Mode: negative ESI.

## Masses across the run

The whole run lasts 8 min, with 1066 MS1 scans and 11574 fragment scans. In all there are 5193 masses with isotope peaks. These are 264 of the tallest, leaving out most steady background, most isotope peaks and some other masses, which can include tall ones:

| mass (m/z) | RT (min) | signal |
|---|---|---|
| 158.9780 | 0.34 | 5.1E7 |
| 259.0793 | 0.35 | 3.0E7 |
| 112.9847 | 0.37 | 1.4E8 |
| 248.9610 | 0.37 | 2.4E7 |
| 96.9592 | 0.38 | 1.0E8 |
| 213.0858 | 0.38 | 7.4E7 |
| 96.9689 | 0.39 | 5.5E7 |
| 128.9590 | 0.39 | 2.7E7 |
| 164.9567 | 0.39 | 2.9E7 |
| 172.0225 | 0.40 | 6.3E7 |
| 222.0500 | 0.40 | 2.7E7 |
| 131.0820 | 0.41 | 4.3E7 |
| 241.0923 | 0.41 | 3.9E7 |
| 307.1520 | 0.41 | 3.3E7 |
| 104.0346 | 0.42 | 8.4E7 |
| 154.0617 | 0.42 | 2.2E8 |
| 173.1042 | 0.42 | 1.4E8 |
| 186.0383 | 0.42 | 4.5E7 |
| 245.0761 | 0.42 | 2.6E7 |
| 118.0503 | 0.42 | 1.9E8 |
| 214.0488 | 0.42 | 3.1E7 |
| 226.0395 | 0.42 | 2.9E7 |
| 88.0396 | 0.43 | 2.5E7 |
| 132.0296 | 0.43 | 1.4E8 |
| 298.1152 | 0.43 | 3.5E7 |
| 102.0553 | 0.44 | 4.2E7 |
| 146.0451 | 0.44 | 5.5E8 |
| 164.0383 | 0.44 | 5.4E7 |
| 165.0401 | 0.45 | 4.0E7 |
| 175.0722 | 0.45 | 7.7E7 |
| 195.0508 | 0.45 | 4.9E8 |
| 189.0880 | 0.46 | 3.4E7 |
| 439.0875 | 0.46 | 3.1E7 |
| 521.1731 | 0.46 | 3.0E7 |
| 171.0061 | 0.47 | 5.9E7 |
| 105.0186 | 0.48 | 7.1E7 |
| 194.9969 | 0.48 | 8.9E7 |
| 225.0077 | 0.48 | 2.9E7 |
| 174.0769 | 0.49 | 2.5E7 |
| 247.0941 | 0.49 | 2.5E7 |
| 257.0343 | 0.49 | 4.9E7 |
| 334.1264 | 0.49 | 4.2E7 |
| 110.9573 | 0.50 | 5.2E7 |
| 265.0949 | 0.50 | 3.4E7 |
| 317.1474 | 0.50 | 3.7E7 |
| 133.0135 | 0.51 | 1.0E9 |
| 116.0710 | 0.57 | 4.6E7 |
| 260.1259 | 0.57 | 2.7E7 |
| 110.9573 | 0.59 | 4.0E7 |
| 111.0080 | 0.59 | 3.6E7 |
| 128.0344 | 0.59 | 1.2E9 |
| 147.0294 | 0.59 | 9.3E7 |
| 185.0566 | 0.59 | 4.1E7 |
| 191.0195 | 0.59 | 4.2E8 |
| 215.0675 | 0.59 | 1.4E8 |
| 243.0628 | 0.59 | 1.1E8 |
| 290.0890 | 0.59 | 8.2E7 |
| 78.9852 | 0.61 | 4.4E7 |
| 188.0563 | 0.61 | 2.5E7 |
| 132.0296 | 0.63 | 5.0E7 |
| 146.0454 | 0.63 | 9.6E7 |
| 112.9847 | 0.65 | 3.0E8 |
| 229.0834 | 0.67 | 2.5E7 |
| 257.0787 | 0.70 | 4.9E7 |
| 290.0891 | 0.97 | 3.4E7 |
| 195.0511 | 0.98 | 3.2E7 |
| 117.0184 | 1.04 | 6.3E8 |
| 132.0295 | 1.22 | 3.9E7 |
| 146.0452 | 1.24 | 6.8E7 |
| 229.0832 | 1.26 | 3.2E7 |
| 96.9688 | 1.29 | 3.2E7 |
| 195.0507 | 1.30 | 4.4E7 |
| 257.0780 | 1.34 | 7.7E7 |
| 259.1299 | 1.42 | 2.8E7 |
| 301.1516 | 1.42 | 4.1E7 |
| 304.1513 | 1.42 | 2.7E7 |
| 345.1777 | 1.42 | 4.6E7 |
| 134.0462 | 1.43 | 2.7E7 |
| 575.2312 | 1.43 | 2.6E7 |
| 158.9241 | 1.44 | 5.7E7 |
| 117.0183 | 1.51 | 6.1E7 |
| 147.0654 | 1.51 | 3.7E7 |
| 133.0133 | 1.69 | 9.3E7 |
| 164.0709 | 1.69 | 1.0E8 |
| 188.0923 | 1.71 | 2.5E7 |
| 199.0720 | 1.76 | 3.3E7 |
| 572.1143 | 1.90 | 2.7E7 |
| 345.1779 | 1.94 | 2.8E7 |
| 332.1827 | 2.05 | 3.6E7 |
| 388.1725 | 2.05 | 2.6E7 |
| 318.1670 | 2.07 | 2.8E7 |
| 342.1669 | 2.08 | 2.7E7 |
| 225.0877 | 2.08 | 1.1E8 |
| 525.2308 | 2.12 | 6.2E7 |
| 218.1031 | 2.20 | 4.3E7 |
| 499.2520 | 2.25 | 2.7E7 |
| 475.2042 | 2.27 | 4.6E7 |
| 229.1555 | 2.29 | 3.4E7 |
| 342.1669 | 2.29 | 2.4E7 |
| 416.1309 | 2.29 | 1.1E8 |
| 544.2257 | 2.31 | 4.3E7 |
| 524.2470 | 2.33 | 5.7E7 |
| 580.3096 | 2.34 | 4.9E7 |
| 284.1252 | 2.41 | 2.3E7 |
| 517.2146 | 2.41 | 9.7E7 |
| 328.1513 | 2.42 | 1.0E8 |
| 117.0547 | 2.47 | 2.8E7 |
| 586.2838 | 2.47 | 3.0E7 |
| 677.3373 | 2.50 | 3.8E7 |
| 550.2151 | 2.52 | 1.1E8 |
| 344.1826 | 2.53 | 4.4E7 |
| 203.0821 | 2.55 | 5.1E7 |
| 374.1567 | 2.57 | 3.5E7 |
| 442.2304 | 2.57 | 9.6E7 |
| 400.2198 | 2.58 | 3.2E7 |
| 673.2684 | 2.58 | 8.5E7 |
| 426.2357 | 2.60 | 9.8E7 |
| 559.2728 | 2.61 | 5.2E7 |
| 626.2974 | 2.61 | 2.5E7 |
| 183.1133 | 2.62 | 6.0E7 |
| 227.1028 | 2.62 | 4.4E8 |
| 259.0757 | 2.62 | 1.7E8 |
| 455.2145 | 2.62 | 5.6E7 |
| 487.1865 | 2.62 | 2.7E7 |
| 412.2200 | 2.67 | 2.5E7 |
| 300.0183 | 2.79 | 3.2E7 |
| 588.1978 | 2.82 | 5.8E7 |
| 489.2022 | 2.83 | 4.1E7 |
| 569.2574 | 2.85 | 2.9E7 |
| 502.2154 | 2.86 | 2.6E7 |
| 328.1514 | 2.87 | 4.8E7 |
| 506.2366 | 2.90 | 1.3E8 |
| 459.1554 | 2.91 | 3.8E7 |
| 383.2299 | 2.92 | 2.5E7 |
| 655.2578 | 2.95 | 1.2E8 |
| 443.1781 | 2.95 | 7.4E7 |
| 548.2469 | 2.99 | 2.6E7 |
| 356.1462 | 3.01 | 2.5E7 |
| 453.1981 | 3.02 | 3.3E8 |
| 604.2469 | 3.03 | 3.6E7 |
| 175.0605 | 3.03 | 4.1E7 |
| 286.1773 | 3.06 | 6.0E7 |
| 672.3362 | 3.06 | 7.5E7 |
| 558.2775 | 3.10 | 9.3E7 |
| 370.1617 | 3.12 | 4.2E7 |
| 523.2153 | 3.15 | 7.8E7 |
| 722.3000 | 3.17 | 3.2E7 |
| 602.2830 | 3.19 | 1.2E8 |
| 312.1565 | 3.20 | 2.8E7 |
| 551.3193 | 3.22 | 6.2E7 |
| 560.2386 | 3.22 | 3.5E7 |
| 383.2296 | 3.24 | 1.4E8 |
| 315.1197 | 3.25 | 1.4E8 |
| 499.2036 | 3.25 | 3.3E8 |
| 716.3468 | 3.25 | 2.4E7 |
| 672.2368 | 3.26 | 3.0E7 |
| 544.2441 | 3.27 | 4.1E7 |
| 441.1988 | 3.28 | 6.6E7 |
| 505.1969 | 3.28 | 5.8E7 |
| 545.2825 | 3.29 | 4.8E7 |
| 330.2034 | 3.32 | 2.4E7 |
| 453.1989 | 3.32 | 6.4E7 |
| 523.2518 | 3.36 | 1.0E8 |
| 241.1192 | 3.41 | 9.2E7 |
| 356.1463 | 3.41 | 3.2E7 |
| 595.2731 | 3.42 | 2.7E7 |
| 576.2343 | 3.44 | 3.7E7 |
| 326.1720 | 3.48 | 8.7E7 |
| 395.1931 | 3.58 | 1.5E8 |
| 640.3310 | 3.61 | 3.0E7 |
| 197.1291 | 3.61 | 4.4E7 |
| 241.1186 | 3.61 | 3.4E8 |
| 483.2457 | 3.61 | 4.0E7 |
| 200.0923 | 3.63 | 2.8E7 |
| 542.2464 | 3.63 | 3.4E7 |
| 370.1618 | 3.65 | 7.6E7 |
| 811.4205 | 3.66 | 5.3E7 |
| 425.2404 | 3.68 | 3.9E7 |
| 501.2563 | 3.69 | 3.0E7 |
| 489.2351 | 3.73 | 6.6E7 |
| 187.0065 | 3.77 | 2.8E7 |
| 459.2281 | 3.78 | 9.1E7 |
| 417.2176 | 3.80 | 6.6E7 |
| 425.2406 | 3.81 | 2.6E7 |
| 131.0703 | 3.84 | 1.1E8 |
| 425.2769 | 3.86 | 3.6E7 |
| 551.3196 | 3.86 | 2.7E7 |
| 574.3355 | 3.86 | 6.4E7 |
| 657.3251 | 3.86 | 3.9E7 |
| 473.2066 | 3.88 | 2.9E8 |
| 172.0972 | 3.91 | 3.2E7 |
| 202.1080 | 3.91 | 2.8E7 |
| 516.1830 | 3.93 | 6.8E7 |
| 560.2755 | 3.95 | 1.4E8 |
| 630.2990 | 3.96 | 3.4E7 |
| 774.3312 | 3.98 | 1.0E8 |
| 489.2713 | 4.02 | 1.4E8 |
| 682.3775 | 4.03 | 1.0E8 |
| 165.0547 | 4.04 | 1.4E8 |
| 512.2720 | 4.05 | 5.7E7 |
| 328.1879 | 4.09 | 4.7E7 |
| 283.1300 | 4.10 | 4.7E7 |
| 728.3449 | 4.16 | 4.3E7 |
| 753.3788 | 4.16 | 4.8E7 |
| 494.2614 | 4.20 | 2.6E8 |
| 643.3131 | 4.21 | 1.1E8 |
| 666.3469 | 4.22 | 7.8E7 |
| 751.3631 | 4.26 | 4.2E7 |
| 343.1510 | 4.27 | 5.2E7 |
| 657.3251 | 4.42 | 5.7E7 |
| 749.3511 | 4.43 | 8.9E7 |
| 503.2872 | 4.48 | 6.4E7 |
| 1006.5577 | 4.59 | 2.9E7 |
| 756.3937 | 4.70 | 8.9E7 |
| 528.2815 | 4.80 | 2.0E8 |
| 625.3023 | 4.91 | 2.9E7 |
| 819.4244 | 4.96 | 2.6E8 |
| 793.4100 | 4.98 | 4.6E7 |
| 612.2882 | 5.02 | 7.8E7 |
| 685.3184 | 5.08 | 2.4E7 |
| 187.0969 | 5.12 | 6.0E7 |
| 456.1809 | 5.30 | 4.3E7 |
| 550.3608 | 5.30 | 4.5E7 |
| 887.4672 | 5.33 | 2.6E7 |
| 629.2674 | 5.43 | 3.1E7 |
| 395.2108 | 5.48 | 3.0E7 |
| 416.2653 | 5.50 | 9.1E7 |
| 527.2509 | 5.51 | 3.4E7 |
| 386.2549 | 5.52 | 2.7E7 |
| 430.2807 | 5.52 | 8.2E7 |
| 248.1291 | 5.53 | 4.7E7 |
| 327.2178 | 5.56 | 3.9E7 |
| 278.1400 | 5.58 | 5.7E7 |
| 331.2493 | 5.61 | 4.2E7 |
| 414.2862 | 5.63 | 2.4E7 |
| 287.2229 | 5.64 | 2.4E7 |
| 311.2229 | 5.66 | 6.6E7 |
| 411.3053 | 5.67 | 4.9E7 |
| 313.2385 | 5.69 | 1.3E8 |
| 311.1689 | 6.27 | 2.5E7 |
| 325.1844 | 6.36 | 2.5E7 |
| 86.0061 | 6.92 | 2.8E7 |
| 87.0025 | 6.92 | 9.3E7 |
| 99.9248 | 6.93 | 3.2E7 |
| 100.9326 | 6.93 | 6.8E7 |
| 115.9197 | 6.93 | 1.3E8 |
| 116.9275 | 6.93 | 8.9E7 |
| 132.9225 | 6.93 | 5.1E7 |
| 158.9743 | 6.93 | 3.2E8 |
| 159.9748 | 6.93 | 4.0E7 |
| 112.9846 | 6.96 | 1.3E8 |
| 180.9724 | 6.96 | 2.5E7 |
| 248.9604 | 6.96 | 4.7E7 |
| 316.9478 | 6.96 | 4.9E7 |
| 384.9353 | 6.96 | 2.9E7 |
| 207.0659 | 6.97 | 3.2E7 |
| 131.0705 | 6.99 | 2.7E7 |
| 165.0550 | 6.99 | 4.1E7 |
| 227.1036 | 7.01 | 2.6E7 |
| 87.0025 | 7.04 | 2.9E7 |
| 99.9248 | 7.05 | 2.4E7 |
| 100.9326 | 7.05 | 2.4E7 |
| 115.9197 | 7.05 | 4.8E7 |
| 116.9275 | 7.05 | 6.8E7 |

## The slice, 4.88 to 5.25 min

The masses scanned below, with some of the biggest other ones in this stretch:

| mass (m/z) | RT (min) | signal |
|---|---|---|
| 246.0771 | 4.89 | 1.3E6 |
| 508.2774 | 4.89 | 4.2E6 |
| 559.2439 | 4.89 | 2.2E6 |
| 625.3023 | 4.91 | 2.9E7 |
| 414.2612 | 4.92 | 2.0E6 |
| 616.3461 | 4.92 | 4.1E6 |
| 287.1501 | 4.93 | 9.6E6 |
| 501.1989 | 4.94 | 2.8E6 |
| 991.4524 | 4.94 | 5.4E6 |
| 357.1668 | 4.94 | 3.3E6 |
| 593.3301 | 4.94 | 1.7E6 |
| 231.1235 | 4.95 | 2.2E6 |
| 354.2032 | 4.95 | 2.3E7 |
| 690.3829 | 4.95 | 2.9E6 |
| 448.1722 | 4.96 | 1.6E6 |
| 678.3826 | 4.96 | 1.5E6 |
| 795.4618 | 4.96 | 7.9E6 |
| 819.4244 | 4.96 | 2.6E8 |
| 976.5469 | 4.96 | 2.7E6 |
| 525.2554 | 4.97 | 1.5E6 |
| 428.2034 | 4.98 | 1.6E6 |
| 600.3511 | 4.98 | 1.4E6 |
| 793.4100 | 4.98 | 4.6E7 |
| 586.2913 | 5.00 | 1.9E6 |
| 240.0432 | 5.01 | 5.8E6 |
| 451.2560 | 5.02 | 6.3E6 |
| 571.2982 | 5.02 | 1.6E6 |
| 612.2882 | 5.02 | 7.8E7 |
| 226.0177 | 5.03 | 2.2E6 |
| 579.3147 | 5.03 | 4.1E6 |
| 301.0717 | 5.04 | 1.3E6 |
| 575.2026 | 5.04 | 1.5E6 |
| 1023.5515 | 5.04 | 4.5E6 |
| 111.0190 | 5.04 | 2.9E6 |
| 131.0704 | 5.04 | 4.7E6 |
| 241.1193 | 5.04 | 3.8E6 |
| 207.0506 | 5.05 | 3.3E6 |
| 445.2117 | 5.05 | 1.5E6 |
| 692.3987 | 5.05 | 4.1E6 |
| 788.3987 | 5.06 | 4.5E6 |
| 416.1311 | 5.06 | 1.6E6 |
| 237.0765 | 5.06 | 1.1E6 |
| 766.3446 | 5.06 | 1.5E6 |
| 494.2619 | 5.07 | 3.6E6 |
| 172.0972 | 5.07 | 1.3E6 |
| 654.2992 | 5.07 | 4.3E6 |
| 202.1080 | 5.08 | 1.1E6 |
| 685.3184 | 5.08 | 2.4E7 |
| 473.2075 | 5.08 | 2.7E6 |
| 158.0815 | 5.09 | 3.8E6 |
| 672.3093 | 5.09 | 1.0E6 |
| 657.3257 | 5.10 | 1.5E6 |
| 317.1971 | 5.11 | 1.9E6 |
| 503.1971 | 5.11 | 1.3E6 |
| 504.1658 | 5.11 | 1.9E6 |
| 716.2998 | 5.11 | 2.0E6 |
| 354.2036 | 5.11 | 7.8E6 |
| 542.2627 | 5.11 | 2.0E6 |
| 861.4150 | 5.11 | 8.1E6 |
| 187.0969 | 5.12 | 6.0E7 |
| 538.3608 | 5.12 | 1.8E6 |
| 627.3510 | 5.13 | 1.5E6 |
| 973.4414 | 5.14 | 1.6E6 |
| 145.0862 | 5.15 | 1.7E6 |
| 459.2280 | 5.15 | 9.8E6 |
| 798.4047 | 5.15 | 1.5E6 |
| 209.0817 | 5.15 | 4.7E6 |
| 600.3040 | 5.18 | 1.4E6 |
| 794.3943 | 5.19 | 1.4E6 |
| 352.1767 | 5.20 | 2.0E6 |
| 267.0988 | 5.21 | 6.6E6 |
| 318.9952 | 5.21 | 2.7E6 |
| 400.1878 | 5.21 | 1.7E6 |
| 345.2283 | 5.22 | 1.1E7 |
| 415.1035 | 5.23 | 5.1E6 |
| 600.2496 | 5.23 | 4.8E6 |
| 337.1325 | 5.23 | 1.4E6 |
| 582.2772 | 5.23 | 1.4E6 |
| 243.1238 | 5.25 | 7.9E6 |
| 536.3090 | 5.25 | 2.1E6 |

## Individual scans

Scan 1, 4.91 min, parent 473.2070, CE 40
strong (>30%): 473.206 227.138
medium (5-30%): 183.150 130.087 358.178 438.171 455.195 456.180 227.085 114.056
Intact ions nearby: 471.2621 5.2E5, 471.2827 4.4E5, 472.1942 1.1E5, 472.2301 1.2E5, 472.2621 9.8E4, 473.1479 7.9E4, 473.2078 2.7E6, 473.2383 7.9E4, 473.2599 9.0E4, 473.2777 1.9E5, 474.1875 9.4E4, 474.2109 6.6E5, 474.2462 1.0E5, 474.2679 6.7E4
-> Probably not a sample metabolite as such: magnesium adduct ion, MgC18H33N4O9-. (p = 0.51)

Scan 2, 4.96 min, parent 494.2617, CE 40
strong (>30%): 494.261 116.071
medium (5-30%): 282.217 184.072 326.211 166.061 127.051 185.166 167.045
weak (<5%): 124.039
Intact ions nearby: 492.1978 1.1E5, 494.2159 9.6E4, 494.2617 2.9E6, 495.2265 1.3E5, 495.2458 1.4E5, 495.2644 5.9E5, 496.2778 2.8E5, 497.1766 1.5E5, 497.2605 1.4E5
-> Likely formula C23H37N5O7 ([M-H]-, ion C23H36N5O7-). (p = 0.97).
Peak assignments: 116.071 C5H10NO2-; 124.039 C6H6NO2-; 127.051 C5H7N2O2-; 166.061 C7H8N3O2-; 167.045 C7H7N2O3-; 184.072 C7H10N3O3-; 282.217 C15H28N3O2-; 326.211 C21H28NO2-; 494.261 C23H36N5O7- precursor

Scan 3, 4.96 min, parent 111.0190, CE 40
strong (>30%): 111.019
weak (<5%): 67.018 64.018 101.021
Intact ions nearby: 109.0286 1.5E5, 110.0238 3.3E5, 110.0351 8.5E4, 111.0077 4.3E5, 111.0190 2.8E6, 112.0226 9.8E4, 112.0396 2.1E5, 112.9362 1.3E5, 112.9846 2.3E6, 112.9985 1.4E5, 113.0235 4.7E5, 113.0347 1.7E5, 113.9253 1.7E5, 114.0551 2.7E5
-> Composition C4H3N2O2-; not identified further. A better scan would help confirm this.

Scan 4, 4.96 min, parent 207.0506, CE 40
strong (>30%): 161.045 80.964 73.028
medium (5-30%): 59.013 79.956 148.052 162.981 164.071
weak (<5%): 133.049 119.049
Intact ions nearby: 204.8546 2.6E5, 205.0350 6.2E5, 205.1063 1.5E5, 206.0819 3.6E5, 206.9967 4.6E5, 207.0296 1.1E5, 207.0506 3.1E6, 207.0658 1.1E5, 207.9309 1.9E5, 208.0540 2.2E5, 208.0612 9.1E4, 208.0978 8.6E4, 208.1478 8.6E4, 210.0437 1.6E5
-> Composition C7H11O7-; not identified further. (p = 0.99).
Peak assignments: 59.013 C2H3O2-; 73.028 C3H5O2-; 133.049 C5H9O4-; 161.045 C6H9O5-

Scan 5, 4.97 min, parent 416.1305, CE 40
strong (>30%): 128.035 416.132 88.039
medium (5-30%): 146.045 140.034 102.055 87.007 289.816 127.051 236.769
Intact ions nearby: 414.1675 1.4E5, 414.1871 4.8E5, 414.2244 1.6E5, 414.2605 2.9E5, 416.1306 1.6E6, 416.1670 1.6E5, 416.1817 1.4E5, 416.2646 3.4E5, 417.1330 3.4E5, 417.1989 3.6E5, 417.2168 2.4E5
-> Formula candidates: C16H22N3O10- 0.52; C14H27NO11P- 0.35. Top candidate: [M-H]- of C16H23N3O10. If C16H22N3O10-: peaks explained: 146.045 C5H8NO4-, 140.034 C6H6NO3-, 128.035 C5H6NO3-, 127.051 C5H7N2O2-, 102.055 C4H8NO2-, 88.039 C3H6NO2-, 87.007 C3H3O3-. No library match.

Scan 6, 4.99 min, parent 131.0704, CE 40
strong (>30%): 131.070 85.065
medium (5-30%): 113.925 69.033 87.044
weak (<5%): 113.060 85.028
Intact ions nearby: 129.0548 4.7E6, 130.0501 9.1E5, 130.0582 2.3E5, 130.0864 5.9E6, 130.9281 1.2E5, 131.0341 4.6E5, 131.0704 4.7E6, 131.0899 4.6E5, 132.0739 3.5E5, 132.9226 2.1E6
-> Composition C6H11O3-; not identified further. (p = 1.00). Likely class: Fatty Acyls.
Peak assignments: 69.033 C4H5O-; 85.065 C5H9O-; 87.044 C4H7O2-; 131.070 C6H11O3- precursor

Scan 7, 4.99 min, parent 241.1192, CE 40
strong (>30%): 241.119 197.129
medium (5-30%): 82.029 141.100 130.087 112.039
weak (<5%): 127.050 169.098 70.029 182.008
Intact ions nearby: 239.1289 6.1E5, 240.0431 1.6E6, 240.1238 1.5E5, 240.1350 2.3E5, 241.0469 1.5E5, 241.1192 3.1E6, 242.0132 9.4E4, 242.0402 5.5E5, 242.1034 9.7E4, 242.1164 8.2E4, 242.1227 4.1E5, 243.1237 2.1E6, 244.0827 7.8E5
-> Likely formula C11H18N2O4 ([M-H]-, ion C11H17N2O4-). (p = 0.98). Likely class: Carboxylic acids and derivatives.
Peak assignments: 70.029 C3H4NO-; 82.029 C4H4NO-; 112.039 C5H6NO2-; 127.050 C5H7N2O2-; 130.087 C6H12NO2-; 169.098 C8H13N2O2-; 197.129 C10H17N2O2-; 241.119 C11H17N2O4- precursor
Candidates for C11H18N2O4 [M-H]-, with the chance of each: Pyroglutamylleucine, CC(C)CC(NC(=O)C1CCC(=O)N1)C(=O)O, p=0.23; PyroglutamylIsoleucine, CCC(C)C(NC(=O)C1CCC(=O)N1)C(=O)O, p=0.23; 2-[(5-oxopyrrolidine-2-carbonyl)amino]hexanoic acid, CCCCC(NC(=O)C1CCC(=O)N1)C(=O)O, p=0.05; something else, p=0.49

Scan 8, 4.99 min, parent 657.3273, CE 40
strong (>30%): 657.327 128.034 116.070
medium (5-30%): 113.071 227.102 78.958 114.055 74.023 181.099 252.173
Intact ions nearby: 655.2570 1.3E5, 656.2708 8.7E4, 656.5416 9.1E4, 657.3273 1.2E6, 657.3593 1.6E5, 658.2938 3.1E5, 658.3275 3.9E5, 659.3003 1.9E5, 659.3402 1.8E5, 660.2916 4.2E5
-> Small ions: 128.034 C5H6NO3-, 116.070 C5H10NO2-, 113.071 C5H9N2O-, 74.023 C2H4NO2-. Formula: undetermined. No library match.

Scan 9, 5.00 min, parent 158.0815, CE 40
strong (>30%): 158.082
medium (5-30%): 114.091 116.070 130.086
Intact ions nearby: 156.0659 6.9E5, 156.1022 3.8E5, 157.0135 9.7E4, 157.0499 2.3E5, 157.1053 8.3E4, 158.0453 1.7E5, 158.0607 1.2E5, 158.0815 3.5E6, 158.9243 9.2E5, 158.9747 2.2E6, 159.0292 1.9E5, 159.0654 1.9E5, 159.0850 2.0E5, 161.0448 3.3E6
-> Composition C7H12NO3-; not identified further. (p = 1.00).
Peak assignments: 114.091 C6H12NO-; 116.070 C5H10NO2-; 130.086 C6H12NO2-; 158.082 C7H12NO3- precursor

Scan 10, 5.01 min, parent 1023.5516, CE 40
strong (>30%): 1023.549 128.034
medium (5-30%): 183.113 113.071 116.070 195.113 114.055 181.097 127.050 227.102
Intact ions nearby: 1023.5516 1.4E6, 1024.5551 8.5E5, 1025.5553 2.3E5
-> Small ions: 128.034 C5H6NO3-, 116.070 C5H10NO2-, 114.055 C5H8NO2-, 113.071 C5H9N2O-. Formula: undetermined. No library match.

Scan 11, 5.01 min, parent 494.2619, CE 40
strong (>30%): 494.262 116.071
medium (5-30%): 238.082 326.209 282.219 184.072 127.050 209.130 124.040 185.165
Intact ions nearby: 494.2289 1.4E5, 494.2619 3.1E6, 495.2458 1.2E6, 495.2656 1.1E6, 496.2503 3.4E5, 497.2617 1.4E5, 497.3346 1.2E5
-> Likely formula C23H37N5O7 ([M-H]-, ion C23H36N5O7-). (p = 0.96).
Peak assignments: 116.071 C5H10NO2-; 124.040 C6H6NO2-; 127.050 C5H7N2O2-; 185.165 C10H21N2O-; 209.130 C16H17-; 238.082 C10H12N3O4-; 282.219 C20H28N-; 326.209 C21H28NO2-; 494.262 C23H36N5O7- precursor

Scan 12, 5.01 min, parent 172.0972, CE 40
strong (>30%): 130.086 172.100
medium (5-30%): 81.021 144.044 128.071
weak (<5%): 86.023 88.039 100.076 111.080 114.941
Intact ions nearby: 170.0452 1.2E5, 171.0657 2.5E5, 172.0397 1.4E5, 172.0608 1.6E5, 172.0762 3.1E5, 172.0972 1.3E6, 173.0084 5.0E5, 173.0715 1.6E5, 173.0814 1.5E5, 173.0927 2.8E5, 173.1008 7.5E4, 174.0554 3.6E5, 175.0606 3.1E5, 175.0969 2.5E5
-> Likely formula C8H15NO3 ([M-H]-, ion C8H14NO3-). (p = 0.96).
Peak assignments: 86.023 C3H4NO2-; 88.039 C3H6NO2-; 128.071 C6H10NO2-; 130.086 C6H12NO2-
Candidates for C8H15NO3 [M-H]-, with the chance of each: N-acetyl-l-leucine, CC(=O)NC(CC(C)C)C(=O)O, p=0.17; N-Acetyl-allo-isoleucine, CCC(C)C(NC(C)=O)C(=O)O, p=0.07; N-acetyl-d-norleucine, CCCCC(NC(C)=O)C(=O)O, p=0.04; something else, p=0.72

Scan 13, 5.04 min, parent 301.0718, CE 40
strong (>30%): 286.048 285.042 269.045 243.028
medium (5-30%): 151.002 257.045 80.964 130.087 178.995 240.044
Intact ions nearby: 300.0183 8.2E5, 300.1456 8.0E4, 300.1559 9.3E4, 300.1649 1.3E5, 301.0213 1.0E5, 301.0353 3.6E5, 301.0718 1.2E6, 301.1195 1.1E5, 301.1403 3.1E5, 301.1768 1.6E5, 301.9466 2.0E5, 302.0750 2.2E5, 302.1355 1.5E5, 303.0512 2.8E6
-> Likely formula C16H14O6 ([M-H]-, ion C16H13O6-). (p = 0.96).
Peak assignments: 243.028 C13H7O5-; 257.045 C14H9O5-; 269.045 C15H9O5-

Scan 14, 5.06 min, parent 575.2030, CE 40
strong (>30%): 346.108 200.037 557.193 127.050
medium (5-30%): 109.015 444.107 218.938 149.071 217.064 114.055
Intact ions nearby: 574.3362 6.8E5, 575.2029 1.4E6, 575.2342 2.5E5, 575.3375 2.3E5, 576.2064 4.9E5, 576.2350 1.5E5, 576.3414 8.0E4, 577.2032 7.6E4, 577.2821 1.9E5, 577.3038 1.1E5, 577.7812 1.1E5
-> Formula: undetermined. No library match.

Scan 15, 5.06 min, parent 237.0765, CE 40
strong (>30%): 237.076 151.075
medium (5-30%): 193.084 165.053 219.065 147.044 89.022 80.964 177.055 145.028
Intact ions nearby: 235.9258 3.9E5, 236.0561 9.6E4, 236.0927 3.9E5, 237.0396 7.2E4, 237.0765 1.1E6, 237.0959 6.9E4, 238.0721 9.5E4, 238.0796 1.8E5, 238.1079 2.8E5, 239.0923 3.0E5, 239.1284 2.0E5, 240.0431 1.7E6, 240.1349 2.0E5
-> Composition C12H13O5-; not identified further. (p = 0.92).
Peak assignments: 89.022 C3H5O3-; 145.028 C9H5O2-; 147.044 C9H7O2-; 151.075 C9H11O2-; 165.053 C9H9O3-; 177.055 C10H9O3-; 193.084 C11H13O3-; 219.065 C12H11O4-; 237.076 C12H13O5- precursor

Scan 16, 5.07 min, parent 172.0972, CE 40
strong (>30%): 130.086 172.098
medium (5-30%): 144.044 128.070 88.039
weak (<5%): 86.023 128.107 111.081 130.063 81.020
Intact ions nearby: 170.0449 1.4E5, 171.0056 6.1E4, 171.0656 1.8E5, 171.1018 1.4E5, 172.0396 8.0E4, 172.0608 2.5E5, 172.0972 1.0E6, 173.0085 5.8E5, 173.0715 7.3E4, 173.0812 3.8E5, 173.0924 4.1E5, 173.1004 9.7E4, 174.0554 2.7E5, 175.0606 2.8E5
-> Likely formula C8H15NO3 ([M-H]-, ion C8H14NO3-). (p = 0.99). Likely class: Carboxylic acids and derivatives.
Peak assignments: 86.023 C3H4NO2-; 88.039 C3H6NO2-; 128.070 C6H10NO2-; 128.107 C7H14NO-; 130.086 C6H12NO2-; 172.098 C8H14NO3- precursor
Candidates for C8H15NO3 [M-H]-, with the chance of each: N-acetyl-l-leucine, CC(=O)NC(CC(C)C)C(=O)O, p=0.18; N-Acetyl-allo-isoleucine, CCC(C)C(NC(C)=O)C(=O)O, p=0.07; N-acetyl-d-norleucine, CCCCC(NC(C)=O)C(=O)O, p=0.04; something else, p=0.71

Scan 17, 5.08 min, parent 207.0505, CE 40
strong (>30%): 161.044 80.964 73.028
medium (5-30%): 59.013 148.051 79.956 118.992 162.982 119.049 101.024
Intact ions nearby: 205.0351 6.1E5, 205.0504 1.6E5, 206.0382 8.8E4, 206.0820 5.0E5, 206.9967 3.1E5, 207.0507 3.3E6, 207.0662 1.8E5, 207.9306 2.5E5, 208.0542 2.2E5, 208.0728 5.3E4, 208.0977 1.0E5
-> Composition C7H11O7-; not identified further. (p = 0.99).
Peak assignments: 59.013 C2H3O2-; 73.028 C3H5O2-; 101.024 C4H5O3-; 161.044 C6H9O5-

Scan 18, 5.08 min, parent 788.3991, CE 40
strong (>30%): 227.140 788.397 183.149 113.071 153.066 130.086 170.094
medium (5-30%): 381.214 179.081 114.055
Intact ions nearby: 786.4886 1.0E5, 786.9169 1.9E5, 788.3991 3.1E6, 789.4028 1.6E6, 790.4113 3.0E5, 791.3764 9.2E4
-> [M-H]- of C41H55N7O9; a weak lead is CCC(C)C(NC(=O)C1CCCN1C(=O)CNC(=O)C1CCCN1C(=O)C(Cc1ccccc1)NC(=O)C1CCCN1C(=O)C(N)Cc1ccc(O)cc1)C(=O)O or something close to it. (p = 0.52).
Peak assignments: 113.071 C5H9N2O-; 114.055 C5H8NO2-; 130.086 C6H12NO2-; 153.066 C7H9N2O2-; 179.081 C9H11N2O2-; 183.149 C10H19N2O-; 381.214 C23H29N2O3-; 788.397 C41H54N7O9- precursor
Candidates for C41H55N7O9 [M-H]-, with the chance of each: CCC(C)C(NC(=O)C1CCCN1C(=O)CNC(=O)C1CCCN1C(=O)C(Cc1ccccc1)NC(=O)C1CCCN1C(=O)C(N)Cc1ccc(O)cc1)C(=O)O, p=0.39; CCC(C)C(NC(=O)C1CCCN1C(=O)C(Cc1ccccc1)NC(=O)C1CCCN1C(=O)CNC(=O)C1CCCN1C(=O)C(N)Cc1ccc(O)cc1)C(=O)O, p=0.06; CC(C)CC(NC(=O)C1CCCN1C(=O)CNC(=O)C1CCCN1C(=O)C(Cc1ccccc1)NC(=O)C1CCCN1C(=O)C(N)Cc1ccc(O)cc1)C(=O)O (in silico), p=0.03; something else, p=0.52

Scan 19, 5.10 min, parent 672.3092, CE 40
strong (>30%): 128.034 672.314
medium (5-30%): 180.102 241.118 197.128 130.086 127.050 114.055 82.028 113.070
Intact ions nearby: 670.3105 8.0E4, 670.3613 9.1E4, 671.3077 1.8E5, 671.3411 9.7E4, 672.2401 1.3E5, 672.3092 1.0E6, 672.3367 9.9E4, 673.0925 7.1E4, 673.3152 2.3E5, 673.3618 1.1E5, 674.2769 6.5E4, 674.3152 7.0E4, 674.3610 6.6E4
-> Small ions: 128.034 C5H6NO3-, 114.055 C5H8NO2-. Formula: undetermined. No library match.

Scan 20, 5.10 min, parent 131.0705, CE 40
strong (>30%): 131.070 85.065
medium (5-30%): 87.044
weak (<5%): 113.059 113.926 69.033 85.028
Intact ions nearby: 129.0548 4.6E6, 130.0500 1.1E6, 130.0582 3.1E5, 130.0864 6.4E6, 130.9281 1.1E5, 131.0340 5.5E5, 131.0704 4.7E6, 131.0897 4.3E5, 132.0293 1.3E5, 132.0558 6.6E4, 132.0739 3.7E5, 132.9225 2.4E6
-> Composition C6H11O3-; not identified further. (p = 1.00).
Peak assignments: 85.065 C5H9O-; 87.044 C4H7O2-; 113.059 C6H9O2-; 131.070 C6H11O3- precursor

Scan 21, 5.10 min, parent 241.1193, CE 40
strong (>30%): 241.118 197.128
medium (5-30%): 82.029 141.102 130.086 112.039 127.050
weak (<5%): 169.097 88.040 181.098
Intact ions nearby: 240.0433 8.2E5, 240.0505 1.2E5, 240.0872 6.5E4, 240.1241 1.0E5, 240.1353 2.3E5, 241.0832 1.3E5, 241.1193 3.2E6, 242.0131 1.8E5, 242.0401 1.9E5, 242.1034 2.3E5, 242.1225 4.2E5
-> Composition C11H17N2O4-; not identified further. (p = 1.00). Likely class: Carboxylic acids and derivatives. Possibly formed in the source.
Peak assignments: 82.029 C4H4NO-; 88.040 C3H6NO2-; 112.039 C5H6NO2-; 127.050 C5H7N2O2-; 130.086 C6H12NO2-; 141.102 C7H13N2O-; 169.097 C8H13N2O2-; 181.098 C9H13N2O2-; 197.128 C10H17N2O2-; 241.118 C11H17N2O4- precursor

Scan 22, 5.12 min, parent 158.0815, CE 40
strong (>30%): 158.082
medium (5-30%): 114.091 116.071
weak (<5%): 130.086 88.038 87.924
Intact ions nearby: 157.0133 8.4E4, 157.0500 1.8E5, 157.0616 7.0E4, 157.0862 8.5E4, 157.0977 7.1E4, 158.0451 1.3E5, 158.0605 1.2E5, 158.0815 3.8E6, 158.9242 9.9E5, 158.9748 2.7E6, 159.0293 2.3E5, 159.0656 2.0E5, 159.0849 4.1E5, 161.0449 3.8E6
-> Composition C7H12NO3-; not identified further. (p = 1.00). Likely class: Carboxylic acids and derivatives.
Peak assignments: 88.038 C3H6NO2-; 114.091 C6H12NO-; 116.071 C5H10NO2-; 130.086 C6H12NO2-; 158.082 C7H12NO3- precursor

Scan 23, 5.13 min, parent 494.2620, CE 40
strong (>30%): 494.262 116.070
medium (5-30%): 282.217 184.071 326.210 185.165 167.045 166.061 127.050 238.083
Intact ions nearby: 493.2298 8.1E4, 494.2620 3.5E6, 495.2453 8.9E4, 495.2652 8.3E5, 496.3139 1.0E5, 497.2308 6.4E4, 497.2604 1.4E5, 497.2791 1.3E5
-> Likely formula C23H37N5O7 ([M-H]-, ion C23H36N5O7-). (p = 0.96).
Peak assignments: 116.070 C5H10NO2-; 127.050 C5H7N2O2-; 166.061 C7H8N3O2-; 167.045 C7H7N2O3-; 184.071 C7H10N3O3-; 185.165 C10H21N2O-; 282.217 C15H28N3O2-; 326.210 C21H28NO2-; 494.262 C23H36N5O7- precursor

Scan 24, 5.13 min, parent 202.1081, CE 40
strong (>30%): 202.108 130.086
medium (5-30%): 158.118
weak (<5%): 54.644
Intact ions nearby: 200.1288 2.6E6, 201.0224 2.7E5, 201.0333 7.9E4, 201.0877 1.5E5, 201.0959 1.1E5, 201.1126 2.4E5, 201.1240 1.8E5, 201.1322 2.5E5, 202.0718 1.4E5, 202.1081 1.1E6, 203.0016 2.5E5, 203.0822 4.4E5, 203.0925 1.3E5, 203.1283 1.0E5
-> Composition C9H16NO4-; not identified further. (p = 0.98).
Peak assignments: 130.086 C6H12NO2-; 158.118 C8H16NO2-; 202.108 C9H16NO4- precursor

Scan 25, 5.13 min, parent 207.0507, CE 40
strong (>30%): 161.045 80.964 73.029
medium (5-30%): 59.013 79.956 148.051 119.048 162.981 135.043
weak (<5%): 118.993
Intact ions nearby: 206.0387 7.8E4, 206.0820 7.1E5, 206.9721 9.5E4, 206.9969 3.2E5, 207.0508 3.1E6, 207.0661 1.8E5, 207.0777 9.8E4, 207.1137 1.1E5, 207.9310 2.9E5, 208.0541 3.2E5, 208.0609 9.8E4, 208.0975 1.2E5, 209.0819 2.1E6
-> Composition C7H11O7-; not identified further. (p = 0.99).
Peak assignments: 59.013 C2H3O2-; 73.029 C3H5O2-; 161.045 C6H9O5-

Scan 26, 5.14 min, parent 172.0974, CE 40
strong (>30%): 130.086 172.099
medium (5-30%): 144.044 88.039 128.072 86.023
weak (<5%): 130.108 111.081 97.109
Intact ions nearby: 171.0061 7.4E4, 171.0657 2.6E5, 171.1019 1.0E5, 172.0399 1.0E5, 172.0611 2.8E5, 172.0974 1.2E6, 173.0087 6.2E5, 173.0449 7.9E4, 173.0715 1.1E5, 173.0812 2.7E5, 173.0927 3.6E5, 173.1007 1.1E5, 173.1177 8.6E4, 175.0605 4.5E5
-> Likely formula C8H15NO3 ([M-H]-, ion C8H14NO3-). (p = 0.98).
Peak assignments: 86.023 C3H4NO2-; 88.039 C3H6NO2-; 111.081 C7H11O-; 130.086 C6H12NO2-
Candidates for C8H15NO3 [M-H]-, with the chance of each: N-acetyl-l-leucine, CC(=O)NC(CC(C)C)C(=O)O, p=0.18; N-Acetyl-allo-isoleucine, CCC(C)C(NC(C)=O)C(=O)O, p=0.07; N-acetyl-d-norleucine, CCCCC(NC(C)=O)C(=O)O, p=0.04; something else, p=0.71

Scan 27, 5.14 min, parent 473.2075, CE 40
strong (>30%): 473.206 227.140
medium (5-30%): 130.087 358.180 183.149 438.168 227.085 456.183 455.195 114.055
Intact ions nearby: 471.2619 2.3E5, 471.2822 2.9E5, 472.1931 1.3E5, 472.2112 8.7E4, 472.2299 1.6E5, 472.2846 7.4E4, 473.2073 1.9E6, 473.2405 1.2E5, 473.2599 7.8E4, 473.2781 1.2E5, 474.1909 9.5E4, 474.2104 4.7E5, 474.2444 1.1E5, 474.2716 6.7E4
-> Probably not a sample metabolite as such: magnesium adduct ion, MgC18H33N4O9-. (p = 0.51)

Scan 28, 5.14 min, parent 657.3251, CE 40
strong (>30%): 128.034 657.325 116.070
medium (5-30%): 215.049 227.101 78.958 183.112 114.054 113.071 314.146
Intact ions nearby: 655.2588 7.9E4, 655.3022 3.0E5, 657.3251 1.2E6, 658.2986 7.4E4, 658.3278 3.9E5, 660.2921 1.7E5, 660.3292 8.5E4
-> Likely formula C32H46N6O9 ([M-H]-, ion C32H45N6O9-). (p = 0.86).
Peak assignments: 113.071 C5H9N2O-; 114.054 C5H8NO2-; 116.070 C5H10NO2-; 128.034 C5H6NO3-; 183.112 C9H15N2O2-; 227.101 C10H15N2O4-; 657.325 C32H45N6O9- precursor
Candidates for C32H46N6O9 [M-H]-, with the chance of each: CC(N)C(=O)N1CCCC1C(=O)NC(Cc1ccccc1)C(=O)N1CCCC1C(=O)NC(CCC(=O)O)C(=O)NC(C(=O)O)C(C)C (in silico), p=0.15; something else, p=0.85

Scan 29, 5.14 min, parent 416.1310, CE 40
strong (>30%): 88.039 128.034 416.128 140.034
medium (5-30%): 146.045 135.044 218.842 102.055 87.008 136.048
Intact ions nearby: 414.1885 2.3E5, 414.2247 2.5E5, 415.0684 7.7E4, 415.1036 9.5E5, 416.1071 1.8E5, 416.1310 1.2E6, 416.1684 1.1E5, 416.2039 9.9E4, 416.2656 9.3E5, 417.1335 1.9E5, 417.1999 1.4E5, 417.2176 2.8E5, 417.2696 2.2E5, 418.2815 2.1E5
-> Likely formula C16H23N3O10 ([M-H]-, ion C16H22N3O10-). A better scan would help confirm this. (p = 0.79) The spectrum may be mixed.
Peak assignments: 87.008 C3H3O3-; 88.039 C3H6NO2-; 102.055 C4H8NO2-; 128.034 C5H6NO3-; 135.044 C8H7O2-; 140.034 C6H6NO3-; 146.045 C5H8NO4-; 416.128 C16H22N3O10- precursor

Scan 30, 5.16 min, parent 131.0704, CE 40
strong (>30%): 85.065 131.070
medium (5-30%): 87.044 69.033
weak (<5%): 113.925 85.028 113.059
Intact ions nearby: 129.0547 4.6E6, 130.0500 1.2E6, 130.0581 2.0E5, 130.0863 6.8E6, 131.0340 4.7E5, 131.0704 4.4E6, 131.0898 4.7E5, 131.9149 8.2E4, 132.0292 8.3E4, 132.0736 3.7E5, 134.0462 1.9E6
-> Composition C6H11O3-; not identified further. (p = 1.00).
Peak assignments: 69.033 C4H5O-; 85.028 C4H5O2-; 85.065 C5H9O-; 87.044 C4H7O2-; 131.070 C6H11O3- precursor

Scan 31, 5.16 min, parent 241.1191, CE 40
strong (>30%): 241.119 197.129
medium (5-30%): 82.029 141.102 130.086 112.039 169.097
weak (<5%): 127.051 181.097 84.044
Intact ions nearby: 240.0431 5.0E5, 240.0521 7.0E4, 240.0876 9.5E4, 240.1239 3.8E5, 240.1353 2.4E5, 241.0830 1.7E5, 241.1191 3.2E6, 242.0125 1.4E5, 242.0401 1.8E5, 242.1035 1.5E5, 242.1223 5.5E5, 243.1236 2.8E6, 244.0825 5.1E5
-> Composition C11H17N2O4-; not identified further. (p = 1.00). Likely class: Carboxylic acids and derivatives. Possibly formed in the source.
Peak assignments: 82.029 C4H4NO-; 84.044 C4H6NO-; 112.039 C5H6NO2-; 127.051 C5H7N2O2-; 130.086 C6H12NO2-; 141.102 C7H13N2O-; 169.097 C8H13N2O2-; 181.097 C9H13N2O2-; 197.129 C10H17N2O2-; 241.119 C11H17N2O4- precursor

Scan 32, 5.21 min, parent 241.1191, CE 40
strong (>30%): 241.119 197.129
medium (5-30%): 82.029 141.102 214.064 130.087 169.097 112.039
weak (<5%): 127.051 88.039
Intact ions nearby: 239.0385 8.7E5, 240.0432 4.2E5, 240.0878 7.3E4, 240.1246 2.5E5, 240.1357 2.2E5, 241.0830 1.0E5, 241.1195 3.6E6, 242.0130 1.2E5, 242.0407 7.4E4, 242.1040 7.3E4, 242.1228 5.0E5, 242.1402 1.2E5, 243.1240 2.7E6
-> Composition C11H17N2O4-; not identified further. (p = 1.00). Likely class: Carboxylic acids and derivatives. Possibly formed in the source.
Peak assignments: 82.029 C4H4NO-; 88.039 C3H6NO2-; 112.039 C5H6NO2-; 127.051 C5H7N2O2-; 130.087 C6H12NO2-; 141.102 C7H13N2O-; 169.097 C8H13N2O2-; 197.129 C10H17N2O2-; 241.119 C11H17N2O4- precursor

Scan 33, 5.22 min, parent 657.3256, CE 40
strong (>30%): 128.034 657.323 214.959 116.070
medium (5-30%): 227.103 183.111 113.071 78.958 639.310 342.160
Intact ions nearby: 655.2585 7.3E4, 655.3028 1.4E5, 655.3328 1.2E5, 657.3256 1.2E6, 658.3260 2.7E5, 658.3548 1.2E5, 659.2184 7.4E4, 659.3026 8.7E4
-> Likely formula C32H46N6O9 ([M-H]-, ion C32H45N6O9-). (p = 0.87).
Peak assignments: 113.071 C5H9N2O-; 116.070 C5H10NO2-; 128.034 C5H6NO3-; 183.111 C9H15N2O2-; 639.310 C32H43N6O8-; 657.323 C32H45N6O9- precursor
Candidates for C32H46N6O9 [M-H]-, with the chance of each: CC(N)C(=O)N1CCCC1C(=O)NC(Cc1ccccc1)C(=O)N1CCCC1C(=O)NC(CCC(=O)O)C(=O)NC(C(=O)O)C(C)C (in silico), p=0.15; something else, p=0.85

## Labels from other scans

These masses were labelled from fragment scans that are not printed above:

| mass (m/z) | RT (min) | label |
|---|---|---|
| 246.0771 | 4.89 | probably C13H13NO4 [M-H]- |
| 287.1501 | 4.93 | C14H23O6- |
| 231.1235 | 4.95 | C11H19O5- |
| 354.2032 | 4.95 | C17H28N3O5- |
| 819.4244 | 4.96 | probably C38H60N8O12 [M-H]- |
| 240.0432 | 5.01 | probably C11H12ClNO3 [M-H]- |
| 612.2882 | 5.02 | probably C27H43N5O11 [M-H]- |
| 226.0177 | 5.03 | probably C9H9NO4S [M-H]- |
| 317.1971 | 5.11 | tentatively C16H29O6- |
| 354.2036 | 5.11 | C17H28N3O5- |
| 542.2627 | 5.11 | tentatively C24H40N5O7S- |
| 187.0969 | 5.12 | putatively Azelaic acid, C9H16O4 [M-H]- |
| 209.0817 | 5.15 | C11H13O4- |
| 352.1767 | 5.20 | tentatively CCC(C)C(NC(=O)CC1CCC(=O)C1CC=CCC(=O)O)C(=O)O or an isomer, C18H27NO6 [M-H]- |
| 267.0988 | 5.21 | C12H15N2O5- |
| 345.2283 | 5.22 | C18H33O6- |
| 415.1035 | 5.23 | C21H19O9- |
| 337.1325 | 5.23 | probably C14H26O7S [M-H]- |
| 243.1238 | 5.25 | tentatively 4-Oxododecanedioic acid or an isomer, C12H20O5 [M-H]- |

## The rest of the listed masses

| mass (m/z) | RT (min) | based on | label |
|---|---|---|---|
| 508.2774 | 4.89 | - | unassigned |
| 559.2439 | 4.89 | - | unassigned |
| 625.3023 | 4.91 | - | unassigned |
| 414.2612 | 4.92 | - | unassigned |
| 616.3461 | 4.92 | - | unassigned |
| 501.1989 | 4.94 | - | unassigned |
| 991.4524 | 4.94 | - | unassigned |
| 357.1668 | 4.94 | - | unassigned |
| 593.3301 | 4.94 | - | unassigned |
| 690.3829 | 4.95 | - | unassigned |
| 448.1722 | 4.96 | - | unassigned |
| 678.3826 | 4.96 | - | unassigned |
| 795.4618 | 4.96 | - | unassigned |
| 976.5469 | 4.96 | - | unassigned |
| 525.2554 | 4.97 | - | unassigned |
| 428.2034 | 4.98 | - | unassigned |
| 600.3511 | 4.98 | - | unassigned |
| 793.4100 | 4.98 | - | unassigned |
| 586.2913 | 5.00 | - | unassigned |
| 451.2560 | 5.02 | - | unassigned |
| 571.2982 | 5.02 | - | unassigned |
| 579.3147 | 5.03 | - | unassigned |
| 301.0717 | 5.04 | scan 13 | probably C16H14O6 [M-H]- |
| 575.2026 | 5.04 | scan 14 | unassigned |
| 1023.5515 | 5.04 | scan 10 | unassigned |
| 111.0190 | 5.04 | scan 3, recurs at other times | probably C4H3N2O2- (perhaps background, or a peak's tail) |
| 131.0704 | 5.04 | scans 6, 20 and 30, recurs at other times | C6H11O3- (perhaps background, or a peak's tail) |
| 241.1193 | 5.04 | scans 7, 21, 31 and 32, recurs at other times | probably C11H18N2O4 [M-H]- (perhaps background, or a peak's tail) |
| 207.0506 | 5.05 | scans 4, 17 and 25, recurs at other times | C7H11O7- (perhaps background, or a peak's tail) |
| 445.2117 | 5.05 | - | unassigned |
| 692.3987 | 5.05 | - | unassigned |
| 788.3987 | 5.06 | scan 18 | tentatively CCC(C)C(NC(=O)C1CCCN1C(=O)CNC(=O)C1CCCN1C(=O)C(Cc1ccccc1)NC(=O)C1CCCN1C(=O)C(N)Cc1ccc(O)cc1)C(=O)O or an isomer, C41H55N7O9 [M-H]- |
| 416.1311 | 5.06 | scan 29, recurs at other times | probably C16H23N3O10 [M-H]- (the spectrum may be mixed) (perhaps background, or a peak's tail) |
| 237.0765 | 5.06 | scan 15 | C12H13O5- |
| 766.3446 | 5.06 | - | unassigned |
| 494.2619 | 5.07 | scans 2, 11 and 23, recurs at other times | probably C23H37N5O7 [M-H]- (perhaps background, or a peak's tail) |
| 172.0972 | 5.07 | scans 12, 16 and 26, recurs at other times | probably C8H15NO3 [M-H]- (perhaps background, or a peak's tail) |
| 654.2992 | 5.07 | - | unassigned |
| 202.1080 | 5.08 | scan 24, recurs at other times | C9H16NO4- (perhaps background, or a peak's tail) |
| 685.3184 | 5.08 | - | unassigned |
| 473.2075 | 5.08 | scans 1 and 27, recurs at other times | probably a magnesium adduct ion (perhaps background, or a peak's tail) |
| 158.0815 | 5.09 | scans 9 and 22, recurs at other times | C7H12NO3- (perhaps background, or a peak's tail) |
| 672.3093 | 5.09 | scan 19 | unassigned |
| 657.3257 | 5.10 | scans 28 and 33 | probably C32H46N6O9 [M-H]- |
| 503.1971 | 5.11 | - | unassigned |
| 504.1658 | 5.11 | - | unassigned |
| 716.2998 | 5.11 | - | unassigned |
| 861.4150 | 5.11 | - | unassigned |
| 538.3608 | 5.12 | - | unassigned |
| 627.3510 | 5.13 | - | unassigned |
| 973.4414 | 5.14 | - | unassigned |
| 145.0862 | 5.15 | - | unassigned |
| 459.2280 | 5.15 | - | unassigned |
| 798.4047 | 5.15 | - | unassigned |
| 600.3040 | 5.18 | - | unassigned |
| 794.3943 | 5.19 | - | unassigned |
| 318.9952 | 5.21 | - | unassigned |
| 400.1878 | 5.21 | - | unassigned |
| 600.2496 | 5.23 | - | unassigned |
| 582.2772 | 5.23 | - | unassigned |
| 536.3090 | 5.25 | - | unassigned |